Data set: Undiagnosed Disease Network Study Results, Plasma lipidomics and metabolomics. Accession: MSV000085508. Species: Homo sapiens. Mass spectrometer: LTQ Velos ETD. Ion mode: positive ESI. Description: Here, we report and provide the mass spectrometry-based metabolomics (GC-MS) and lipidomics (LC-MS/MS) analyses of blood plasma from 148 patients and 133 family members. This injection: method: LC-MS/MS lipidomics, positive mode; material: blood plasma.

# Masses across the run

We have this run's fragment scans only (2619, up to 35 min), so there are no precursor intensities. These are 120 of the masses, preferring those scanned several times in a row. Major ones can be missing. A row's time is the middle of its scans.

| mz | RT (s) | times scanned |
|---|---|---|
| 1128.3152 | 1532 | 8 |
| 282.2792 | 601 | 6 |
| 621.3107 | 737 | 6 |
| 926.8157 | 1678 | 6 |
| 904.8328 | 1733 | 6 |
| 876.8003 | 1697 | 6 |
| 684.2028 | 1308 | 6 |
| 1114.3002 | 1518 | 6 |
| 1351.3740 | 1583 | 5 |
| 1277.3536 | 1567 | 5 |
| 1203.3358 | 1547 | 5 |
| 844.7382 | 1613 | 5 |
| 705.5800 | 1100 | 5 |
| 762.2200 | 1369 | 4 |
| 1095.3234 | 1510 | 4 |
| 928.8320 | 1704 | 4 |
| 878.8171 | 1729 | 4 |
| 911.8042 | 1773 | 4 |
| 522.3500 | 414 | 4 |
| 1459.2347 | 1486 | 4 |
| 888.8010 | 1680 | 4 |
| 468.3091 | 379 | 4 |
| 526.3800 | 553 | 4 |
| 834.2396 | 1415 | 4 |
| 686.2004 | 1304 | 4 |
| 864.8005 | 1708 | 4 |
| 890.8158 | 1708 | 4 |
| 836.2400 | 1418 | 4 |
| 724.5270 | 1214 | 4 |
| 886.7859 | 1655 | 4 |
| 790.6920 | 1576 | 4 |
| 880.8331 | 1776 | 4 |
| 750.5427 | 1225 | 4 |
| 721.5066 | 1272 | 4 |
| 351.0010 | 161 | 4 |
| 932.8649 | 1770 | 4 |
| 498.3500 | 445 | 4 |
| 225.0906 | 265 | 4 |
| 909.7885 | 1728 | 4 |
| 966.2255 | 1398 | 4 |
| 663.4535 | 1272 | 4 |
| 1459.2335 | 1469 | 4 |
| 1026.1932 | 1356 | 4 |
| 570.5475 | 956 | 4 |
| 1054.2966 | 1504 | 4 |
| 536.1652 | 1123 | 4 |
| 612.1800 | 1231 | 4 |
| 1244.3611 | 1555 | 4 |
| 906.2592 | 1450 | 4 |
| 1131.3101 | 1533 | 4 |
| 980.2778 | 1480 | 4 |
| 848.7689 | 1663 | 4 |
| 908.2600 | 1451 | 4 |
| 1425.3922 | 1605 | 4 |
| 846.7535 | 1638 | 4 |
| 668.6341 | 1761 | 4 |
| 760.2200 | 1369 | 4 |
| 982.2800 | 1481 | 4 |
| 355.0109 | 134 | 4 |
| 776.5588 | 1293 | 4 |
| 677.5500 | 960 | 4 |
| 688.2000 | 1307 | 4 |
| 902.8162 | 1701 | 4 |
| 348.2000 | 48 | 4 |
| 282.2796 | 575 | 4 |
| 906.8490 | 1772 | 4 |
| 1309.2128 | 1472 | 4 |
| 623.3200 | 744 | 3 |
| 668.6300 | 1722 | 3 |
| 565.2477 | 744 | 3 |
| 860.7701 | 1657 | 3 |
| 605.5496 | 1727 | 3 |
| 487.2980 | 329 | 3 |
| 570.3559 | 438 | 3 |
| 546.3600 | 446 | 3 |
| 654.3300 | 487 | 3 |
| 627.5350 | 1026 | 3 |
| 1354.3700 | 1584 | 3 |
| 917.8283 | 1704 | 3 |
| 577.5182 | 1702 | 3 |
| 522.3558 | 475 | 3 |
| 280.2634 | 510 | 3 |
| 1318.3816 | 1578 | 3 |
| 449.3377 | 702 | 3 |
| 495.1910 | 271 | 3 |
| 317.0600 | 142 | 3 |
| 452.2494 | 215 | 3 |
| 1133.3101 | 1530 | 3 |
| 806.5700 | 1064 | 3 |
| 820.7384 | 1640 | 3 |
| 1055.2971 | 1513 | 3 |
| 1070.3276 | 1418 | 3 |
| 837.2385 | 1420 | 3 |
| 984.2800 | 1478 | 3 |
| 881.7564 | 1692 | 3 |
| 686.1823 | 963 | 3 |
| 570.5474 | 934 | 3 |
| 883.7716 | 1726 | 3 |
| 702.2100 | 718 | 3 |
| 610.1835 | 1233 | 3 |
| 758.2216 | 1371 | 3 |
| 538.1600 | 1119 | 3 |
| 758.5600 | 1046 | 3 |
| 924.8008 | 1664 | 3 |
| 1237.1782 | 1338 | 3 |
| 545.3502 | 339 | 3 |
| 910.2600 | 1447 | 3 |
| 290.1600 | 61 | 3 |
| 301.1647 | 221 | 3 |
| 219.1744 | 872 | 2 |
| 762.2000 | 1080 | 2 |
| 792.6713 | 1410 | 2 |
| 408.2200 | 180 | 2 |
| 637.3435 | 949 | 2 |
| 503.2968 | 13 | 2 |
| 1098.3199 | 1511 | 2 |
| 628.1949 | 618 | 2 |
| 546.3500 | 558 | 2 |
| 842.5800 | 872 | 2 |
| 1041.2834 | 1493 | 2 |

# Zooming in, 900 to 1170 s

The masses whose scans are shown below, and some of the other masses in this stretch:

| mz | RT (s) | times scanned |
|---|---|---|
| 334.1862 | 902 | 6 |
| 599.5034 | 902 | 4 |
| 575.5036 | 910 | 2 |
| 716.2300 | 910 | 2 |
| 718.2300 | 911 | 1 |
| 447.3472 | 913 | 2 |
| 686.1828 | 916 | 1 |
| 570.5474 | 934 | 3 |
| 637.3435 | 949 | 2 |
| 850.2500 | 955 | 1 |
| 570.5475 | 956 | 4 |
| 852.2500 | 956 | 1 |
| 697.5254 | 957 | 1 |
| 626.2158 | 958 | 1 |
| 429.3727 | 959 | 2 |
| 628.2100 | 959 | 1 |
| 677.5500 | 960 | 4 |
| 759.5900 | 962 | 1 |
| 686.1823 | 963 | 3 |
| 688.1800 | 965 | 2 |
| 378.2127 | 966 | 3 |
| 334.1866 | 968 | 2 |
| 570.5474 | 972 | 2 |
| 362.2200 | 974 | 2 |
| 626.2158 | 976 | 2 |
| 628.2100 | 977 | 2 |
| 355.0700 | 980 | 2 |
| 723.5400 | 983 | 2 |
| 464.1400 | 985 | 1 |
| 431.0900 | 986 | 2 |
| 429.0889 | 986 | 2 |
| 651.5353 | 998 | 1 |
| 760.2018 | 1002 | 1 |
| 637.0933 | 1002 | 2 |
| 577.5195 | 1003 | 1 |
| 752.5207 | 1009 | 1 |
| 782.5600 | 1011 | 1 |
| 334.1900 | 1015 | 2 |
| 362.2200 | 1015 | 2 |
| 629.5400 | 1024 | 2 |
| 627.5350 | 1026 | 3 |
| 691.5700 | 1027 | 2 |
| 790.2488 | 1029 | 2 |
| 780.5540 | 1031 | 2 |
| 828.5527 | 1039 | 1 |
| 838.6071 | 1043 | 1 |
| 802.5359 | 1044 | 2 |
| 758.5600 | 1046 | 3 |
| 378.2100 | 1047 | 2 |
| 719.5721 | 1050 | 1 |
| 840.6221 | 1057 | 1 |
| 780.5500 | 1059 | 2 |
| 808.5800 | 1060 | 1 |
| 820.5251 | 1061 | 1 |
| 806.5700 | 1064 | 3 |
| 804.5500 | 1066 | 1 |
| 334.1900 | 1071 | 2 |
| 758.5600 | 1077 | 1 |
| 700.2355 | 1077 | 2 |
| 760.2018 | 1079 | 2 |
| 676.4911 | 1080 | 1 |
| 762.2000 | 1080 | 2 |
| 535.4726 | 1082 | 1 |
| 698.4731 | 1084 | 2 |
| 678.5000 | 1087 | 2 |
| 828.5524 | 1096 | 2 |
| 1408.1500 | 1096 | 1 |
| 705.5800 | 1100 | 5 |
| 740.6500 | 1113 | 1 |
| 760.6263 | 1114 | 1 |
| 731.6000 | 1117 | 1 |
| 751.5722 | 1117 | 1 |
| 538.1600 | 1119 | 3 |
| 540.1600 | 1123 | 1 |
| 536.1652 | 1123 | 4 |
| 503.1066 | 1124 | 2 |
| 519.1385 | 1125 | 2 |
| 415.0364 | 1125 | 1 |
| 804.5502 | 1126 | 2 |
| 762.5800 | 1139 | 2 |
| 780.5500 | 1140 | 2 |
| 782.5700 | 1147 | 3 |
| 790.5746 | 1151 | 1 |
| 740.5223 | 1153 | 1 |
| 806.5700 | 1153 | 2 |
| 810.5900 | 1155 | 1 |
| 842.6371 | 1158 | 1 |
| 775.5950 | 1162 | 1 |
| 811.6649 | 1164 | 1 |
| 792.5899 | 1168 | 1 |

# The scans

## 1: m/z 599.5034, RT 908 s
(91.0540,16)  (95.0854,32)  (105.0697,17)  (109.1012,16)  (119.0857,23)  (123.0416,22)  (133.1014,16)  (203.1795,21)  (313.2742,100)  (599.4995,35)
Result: Best ion formula, uncertain: C39H67O4+.
Annotated peaks:
  91.0540 = C7H7+
  95.0854 = C7H11+
  105.0697 = C8H9+
  109.1012 = C8H13+
  119.0857 = C9H11+
  133.1014 = C10H13+
  203.1795 = C15H23+
  313.2742 = C19H37O3+
  599.4995 = precursor

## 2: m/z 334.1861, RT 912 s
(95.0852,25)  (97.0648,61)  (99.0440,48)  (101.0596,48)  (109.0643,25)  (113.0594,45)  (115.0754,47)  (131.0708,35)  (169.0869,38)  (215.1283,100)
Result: Best ion formula, uncertain: C15H28NO7+. The call may need more than this one scan.
Annotated peaks:
  95.0852 = C7H11+
  97.0648 = C6H9O+
  99.0440 = C5H7O2+
  101.0596 = C5H9O2+
  109.0643 = C7H9O+
  113.0594 = C6H9O2+
  115.0754 = C6H11O2+
  131.0708 = C6H11O3+
  169.0869 = C9H13O3+
  215.1283 = C11H19O4+

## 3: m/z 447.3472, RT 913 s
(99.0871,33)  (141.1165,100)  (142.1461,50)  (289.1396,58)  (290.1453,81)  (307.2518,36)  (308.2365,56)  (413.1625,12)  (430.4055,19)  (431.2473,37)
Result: Best ion formula, uncertain: C28H47O4+. A better scan would help confirm this. Much of the strong signal is not assigned to this ion.

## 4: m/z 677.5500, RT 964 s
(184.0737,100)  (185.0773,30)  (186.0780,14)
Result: Reads as inorganic or metal-containing ion. A better scan would help confirm this.

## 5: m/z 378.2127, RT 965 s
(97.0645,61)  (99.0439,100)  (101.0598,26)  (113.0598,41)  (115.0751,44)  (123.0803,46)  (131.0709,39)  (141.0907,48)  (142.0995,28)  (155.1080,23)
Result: Tentative formulas, best first: C17H32NO8+ 0.73. Top candidate: [M+NH4]+ of C17H28O8. If C17H32NO8+: fragments: 141.0907 C8H13O2+, 131.0709 C6H11O3+, 123.0803 C8H11O+, 115.0751 C6H11O2+, 113.0598 C6H9O2+, 101.0598 C5H9O2+, 99.0439 C5H7O2+, 97.0645 C6H9O+.

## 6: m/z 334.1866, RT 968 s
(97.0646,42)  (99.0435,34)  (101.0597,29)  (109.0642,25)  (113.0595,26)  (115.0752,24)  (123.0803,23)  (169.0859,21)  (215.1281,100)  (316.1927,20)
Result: Best ion formula, uncertain: C15H28NO7+. The call may need more than this one scan.
Annotated peaks:
  97.0646 = C6H9O+
  99.0435 = C5H7O2+
  101.0597 = C5H9O2+
  109.0642 = C7H9O+
  113.0595 = C6H9O2+
  115.0752 = C6H11O2+
  123.0803 = C8H11O+
  169.0859 = C9H13O3+
  215.1281 = C11H19O4+

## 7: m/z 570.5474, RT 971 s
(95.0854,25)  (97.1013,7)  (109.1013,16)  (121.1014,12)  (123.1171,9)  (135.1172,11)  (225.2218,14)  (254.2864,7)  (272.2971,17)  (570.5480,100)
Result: By mass alone: 135.1172 C10H15+, 123.1171 C9H15+, 121.1014 C9H13+, 109.1013 C8H13+, 97.1013 C7H13+, 95.0854 C7H11+.

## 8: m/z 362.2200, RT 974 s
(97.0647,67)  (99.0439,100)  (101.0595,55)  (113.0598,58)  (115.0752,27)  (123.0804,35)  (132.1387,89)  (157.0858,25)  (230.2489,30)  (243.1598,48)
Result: By mass alone: 132.1387 C7H18NO+, 113.0598 C6H9O2+.

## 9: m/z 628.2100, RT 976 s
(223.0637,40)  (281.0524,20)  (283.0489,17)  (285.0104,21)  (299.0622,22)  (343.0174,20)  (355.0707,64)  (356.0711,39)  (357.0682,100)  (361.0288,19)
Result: No annotation.

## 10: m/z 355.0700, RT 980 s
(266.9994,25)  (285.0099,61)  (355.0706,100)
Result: Reads as siloxane background ion.

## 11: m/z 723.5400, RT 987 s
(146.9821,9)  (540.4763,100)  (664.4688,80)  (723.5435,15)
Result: A weak lead: SM 34:2;O2, C39H77N2O6P, [M+Na]+.
Annotated peaks:
  146.9821 = C2H5NaO4P+
  664.4688 = C36H68NNaO6P+
  723.5435 = precursor

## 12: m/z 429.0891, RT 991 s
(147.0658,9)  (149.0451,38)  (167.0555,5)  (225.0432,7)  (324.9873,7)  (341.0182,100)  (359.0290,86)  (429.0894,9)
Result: Reads as siloxane background ion.

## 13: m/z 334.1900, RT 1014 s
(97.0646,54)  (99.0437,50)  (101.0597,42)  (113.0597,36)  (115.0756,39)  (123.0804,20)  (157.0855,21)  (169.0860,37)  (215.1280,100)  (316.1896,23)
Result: By mass alone: 115.0756 C6H11O2+, 113.0597 C6H9O2+, 101.0597 C5H9O2+.

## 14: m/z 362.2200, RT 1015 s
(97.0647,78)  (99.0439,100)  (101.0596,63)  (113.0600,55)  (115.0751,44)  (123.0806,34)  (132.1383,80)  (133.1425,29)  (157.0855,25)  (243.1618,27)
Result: By mass alone: 132.1383 C7H18NO+, 123.0806 C8H11O+, 113.0600 C6H9O2+.

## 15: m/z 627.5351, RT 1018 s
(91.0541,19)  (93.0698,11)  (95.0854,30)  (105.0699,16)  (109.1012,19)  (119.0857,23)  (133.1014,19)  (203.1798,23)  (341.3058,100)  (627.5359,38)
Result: Best ion formula, uncertain: C41H71O4+.
Annotated peaks:
  91.0541 = C7H7+
  93.0698 = C7H9+
  95.0854 = C7H11+
  105.0699 = C8H9+
  109.1012 = C8H13+
  119.0857 = C9H11+
  133.1014 = C10H13+
  203.1798 = C15H23+
  341.3058 = C21H41O3+
  627.5359 = precursor

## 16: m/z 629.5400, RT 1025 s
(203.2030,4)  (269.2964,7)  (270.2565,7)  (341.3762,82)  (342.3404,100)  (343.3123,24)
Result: Best ion formula, uncertain: C41H71O4+. The selected precursor is its M+2 isotope peak.

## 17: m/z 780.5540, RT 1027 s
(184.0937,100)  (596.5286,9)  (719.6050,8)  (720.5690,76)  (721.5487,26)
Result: Best ion formula, uncertain: C44H79NO8P+. A better scan would help confirm this.

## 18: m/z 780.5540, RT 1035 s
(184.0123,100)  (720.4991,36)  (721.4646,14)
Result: Probably PC 36:5, C44H78NO8P, as [M+H]+. A better scan would help confirm this.
Annotated peaks:
  720.4991 = C41H71NO7P+

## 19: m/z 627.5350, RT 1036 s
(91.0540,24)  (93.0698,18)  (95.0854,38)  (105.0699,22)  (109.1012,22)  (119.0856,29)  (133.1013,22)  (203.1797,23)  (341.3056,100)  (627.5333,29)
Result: Best ion formula, uncertain: C41H71O4+.
Annotated peaks:
  91.0540 = C7H7+
  93.0698 = C7H9+
  95.0854 = C7H11+
  105.0699 = C8H9+
  109.1012 = C8H13+
  119.0856 = C9H11+
  133.1013 = C10H13+
  203.1797 = C15H23+
  341.3056 = C21H41O3+
  627.5333 = precursor

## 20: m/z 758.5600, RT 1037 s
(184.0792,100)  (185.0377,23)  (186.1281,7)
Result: Tentative formulas, best first: C41H81N3O5PS+ 0.15.

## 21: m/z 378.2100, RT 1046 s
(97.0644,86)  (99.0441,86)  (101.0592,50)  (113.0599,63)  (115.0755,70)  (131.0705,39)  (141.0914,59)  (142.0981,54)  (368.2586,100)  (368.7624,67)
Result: By mass alone: 141.0914 C8H13O2+, 131.0705 C6H11O3+, 115.0755 C6H11O2+, 113.0599 C6H9O2+, 99.0441 C5H7O2+.

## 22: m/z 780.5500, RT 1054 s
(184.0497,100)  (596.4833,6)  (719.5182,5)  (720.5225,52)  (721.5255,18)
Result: Best ion formula, uncertain: C44H79NO8P+.

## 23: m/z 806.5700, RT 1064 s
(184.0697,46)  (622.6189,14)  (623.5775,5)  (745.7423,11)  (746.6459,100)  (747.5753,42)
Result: Best ion formula, uncertain: C46H81NO8P+.

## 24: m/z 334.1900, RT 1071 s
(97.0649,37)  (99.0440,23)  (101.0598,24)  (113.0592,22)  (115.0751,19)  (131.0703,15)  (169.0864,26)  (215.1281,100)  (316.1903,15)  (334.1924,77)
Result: By mass alone: 131.0703 C6H11O3+, 101.0598 C5H9O2+, 97.0649 C6H9O+.

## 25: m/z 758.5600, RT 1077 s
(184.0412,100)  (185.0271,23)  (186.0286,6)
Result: Tentative formulas, best first: C42H82NO6P2+ 0.31.

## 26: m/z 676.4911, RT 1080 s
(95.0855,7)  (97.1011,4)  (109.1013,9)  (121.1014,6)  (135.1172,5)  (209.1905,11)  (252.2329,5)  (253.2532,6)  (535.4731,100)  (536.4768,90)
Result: Level 3: PE 31:1 | C36H70NO8P | [M+H]+.
Annotated peaks:
  95.0855 = C7H11+
  97.1011 = C7H13+
  109.1013 = C8H13+
  121.1014 = C9H13+
  135.1172 = C10H15+
  209.1905 = C14H25O+
  252.2329 = C16H30NO+
  253.2532 = C17H33O+
  535.4731 = C34H63O4+

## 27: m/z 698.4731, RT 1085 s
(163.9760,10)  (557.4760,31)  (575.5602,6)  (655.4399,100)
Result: Elutes with scan 26, and together they fit one molecule, C36H70NO8P, as [M+H]+ there and [M+Na]+ here. That would make the ion C36H70NNaO8P+.

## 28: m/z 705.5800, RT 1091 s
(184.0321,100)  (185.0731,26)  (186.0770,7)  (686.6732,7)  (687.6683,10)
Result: Best ion formula, uncertain: C40H82O7P+. A better scan would help confirm this.

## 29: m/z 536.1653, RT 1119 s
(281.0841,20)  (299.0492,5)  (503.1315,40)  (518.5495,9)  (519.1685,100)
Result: Reads as siloxane background ion. A better scan would help confirm this.

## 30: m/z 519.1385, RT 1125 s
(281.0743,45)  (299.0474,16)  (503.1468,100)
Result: Reads as siloxane background ion. A better scan would help confirm this.

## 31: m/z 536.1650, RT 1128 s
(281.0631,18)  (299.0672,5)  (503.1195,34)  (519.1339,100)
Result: Reads as siloxane background ion. A better scan would help confirm this.

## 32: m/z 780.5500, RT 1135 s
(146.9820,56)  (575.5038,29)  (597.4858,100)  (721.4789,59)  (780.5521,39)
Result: C42H80NNaO8P+; most likely C42H80NO8P as [M+Na]+. No structure assigned.
Annotated peaks:
  146.9820 = C2H5NaO4P+
  721.4789 = C39H71NaO8P+
  780.5521 = precursor

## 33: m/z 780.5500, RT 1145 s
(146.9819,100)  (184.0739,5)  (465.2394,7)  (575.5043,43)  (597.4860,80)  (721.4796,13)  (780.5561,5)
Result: C42H80NNaO8P+; most likely C42H80NO8P as [M+Na]+. No structure assigned. Class: Glycerophospholipids.
Annotated peaks:
  146.9819 = C2H5NaO4P+
  465.2394 = C23H39NaO6P+
  721.4796 = C39H71NaO8P+
  780.5561 = precursor

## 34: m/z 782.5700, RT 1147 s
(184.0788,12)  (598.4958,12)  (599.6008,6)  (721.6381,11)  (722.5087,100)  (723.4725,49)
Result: Best ion formula, uncertain: C44H81NO8P+. A better scan would help confirm this.

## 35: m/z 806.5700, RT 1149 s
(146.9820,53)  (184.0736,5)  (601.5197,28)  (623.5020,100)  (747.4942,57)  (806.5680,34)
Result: Probably PC 36:3, C44H82NO8P, as [M+Na]+.
Annotated peaks:
  146.9820 = C2H5NaO4P+
  747.4942 = C41H73NaO8P+
  806.5680 = precursor

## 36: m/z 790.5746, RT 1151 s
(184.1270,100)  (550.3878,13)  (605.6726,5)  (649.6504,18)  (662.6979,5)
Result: Best ion formula, uncertain: C46H81NO7P+. Much of the strong signal is not assigned to this ion.

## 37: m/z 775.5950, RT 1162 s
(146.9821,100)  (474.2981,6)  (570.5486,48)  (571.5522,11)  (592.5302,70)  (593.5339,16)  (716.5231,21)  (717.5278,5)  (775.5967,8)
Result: Best ion formula, uncertain: C42H84N2O8P+. A better scan would help confirm this.
Annotated peaks:
  474.2981 = C24H45NO6P+
  592.5302 = C37H70NO4+
  716.5231 = C39H75NO8P+
  775.5967 = precursor

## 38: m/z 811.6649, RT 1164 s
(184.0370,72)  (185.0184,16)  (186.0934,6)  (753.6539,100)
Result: A weak lead: SM 42:3;O2, C47H91N2O6P, [M+H]+. A better scan would help confirm this.
Annotated peaks:
  184.0370 = C4H11NO5P+
  753.6539 = C46H90O5P+

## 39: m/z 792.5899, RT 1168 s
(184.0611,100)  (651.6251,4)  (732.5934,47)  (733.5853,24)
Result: A weak lead: PC 38:4, C46H84NO8P, [M+H-H2O]+.
Annotated peaks:
  184.0611 = C8H10NO4+

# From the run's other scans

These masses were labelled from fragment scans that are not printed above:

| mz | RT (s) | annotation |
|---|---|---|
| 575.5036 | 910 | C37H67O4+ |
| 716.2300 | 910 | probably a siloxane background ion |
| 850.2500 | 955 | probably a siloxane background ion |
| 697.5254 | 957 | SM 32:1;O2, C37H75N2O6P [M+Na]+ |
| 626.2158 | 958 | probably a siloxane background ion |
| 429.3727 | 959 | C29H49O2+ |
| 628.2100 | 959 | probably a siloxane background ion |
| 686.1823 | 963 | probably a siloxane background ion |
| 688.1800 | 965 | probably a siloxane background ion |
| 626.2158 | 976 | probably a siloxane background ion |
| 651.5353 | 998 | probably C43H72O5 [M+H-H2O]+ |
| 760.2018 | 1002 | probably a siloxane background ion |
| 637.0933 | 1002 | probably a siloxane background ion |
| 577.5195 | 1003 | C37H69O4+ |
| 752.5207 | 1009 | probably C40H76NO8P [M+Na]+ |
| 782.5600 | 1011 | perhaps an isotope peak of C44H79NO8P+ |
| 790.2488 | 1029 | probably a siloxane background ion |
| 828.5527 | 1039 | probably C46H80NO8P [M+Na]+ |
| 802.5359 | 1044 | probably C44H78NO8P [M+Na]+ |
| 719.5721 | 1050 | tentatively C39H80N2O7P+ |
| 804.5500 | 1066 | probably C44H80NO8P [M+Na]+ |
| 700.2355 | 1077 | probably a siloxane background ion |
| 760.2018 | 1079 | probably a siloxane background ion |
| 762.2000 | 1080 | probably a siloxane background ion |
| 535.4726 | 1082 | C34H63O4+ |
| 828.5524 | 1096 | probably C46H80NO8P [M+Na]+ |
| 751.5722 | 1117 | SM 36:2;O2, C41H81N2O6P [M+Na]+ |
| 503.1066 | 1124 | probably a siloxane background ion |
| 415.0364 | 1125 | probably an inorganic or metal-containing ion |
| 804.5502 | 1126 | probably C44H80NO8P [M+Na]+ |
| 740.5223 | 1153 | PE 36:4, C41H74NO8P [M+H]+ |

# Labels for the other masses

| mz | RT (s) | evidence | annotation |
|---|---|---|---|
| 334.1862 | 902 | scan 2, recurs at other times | tentatively C15H28NO7+ (perhaps background, or a peak's tail) |
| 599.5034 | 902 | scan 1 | tentatively C39H67O4+ |
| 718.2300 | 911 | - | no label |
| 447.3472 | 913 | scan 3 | tentatively C28H47O4+ (the spectrum may be mixed) |
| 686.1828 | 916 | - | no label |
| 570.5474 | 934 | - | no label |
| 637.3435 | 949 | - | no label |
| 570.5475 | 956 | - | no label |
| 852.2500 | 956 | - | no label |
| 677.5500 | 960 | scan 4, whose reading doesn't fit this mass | no label |
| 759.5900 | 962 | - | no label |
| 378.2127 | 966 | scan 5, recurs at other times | no label (perhaps background, or a peak's tail) |
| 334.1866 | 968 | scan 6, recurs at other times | tentatively C15H28NO7+ (perhaps background, or a peak's tail) |
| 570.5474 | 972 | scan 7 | no label |
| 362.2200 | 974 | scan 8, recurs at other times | no label (perhaps background, or a peak's tail) |
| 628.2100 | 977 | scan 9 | no label |
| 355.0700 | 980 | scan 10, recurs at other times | probably a siloxane background ion (perhaps background, or a peak's tail) |
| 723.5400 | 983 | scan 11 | tentatively SM 34:2;O2, C39H77N2O6P [M+Na]+ |
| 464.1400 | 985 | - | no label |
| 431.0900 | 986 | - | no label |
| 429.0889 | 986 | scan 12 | probably a siloxane background ion |
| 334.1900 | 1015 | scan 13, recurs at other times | no label (perhaps background, or a peak's tail) |
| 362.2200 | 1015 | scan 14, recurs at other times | no label (perhaps background, or a peak's tail) |
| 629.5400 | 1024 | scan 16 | perhaps an isotope peak of C41H71O4+ |
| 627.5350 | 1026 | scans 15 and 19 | tentatively C41H71O4+ |
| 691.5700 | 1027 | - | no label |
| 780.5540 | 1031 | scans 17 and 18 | likely PC 36:5, C44H78NO8P [M+H]+ |
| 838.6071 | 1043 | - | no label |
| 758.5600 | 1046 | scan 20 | no label |
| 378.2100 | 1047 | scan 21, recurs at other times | no label (perhaps background, or a peak's tail) |
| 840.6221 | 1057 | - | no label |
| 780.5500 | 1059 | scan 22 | tentatively C44H79NO8P+ |
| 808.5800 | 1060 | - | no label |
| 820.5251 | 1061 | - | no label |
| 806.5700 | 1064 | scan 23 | tentatively C46H81NO8P+ |
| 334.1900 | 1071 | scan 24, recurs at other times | no label (perhaps background, or a peak's tail) |
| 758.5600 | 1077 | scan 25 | no label |
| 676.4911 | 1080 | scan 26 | PE 31:1, C36H70NO8P [M+H]+ |
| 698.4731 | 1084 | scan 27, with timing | probably [M+Na]+ of the molecule that gives 676.4911 (PE 31:1) |
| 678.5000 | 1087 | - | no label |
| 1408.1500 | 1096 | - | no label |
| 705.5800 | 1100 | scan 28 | tentatively C40H82O7P+ |
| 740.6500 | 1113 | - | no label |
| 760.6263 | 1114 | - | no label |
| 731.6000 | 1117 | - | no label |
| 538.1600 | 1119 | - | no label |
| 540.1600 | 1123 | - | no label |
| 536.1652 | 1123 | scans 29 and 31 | probably a siloxane background ion |
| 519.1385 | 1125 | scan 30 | probably a siloxane background ion |
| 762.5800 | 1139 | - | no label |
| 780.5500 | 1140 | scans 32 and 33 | probably C42H80NO8P [M+Na]+ |
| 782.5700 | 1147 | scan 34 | tentatively C44H81NO8P+ |
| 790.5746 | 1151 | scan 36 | tentatively C46H81NO7P+ (the spectrum may be mixed) |
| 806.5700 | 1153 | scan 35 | likely PC 36:3, C44H82NO8P [M+Na]+ |
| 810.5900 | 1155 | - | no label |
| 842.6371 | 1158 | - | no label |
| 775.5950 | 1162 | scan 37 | tentatively C42H84N2O8P+ |
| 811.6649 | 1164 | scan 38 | tentatively SM 42:3;O2, C47H91N2O6P [M+H]+ |
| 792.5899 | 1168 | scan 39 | tentatively PC 38:4, C46H84NO8P [M+H-H2O]+ |

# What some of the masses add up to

- At 1080 s, 2 masses probably come from one molecule, PE 31:1 (C36H70NO8P): 676.4911 [M+H]+ and 698.4731 [M+Na]+.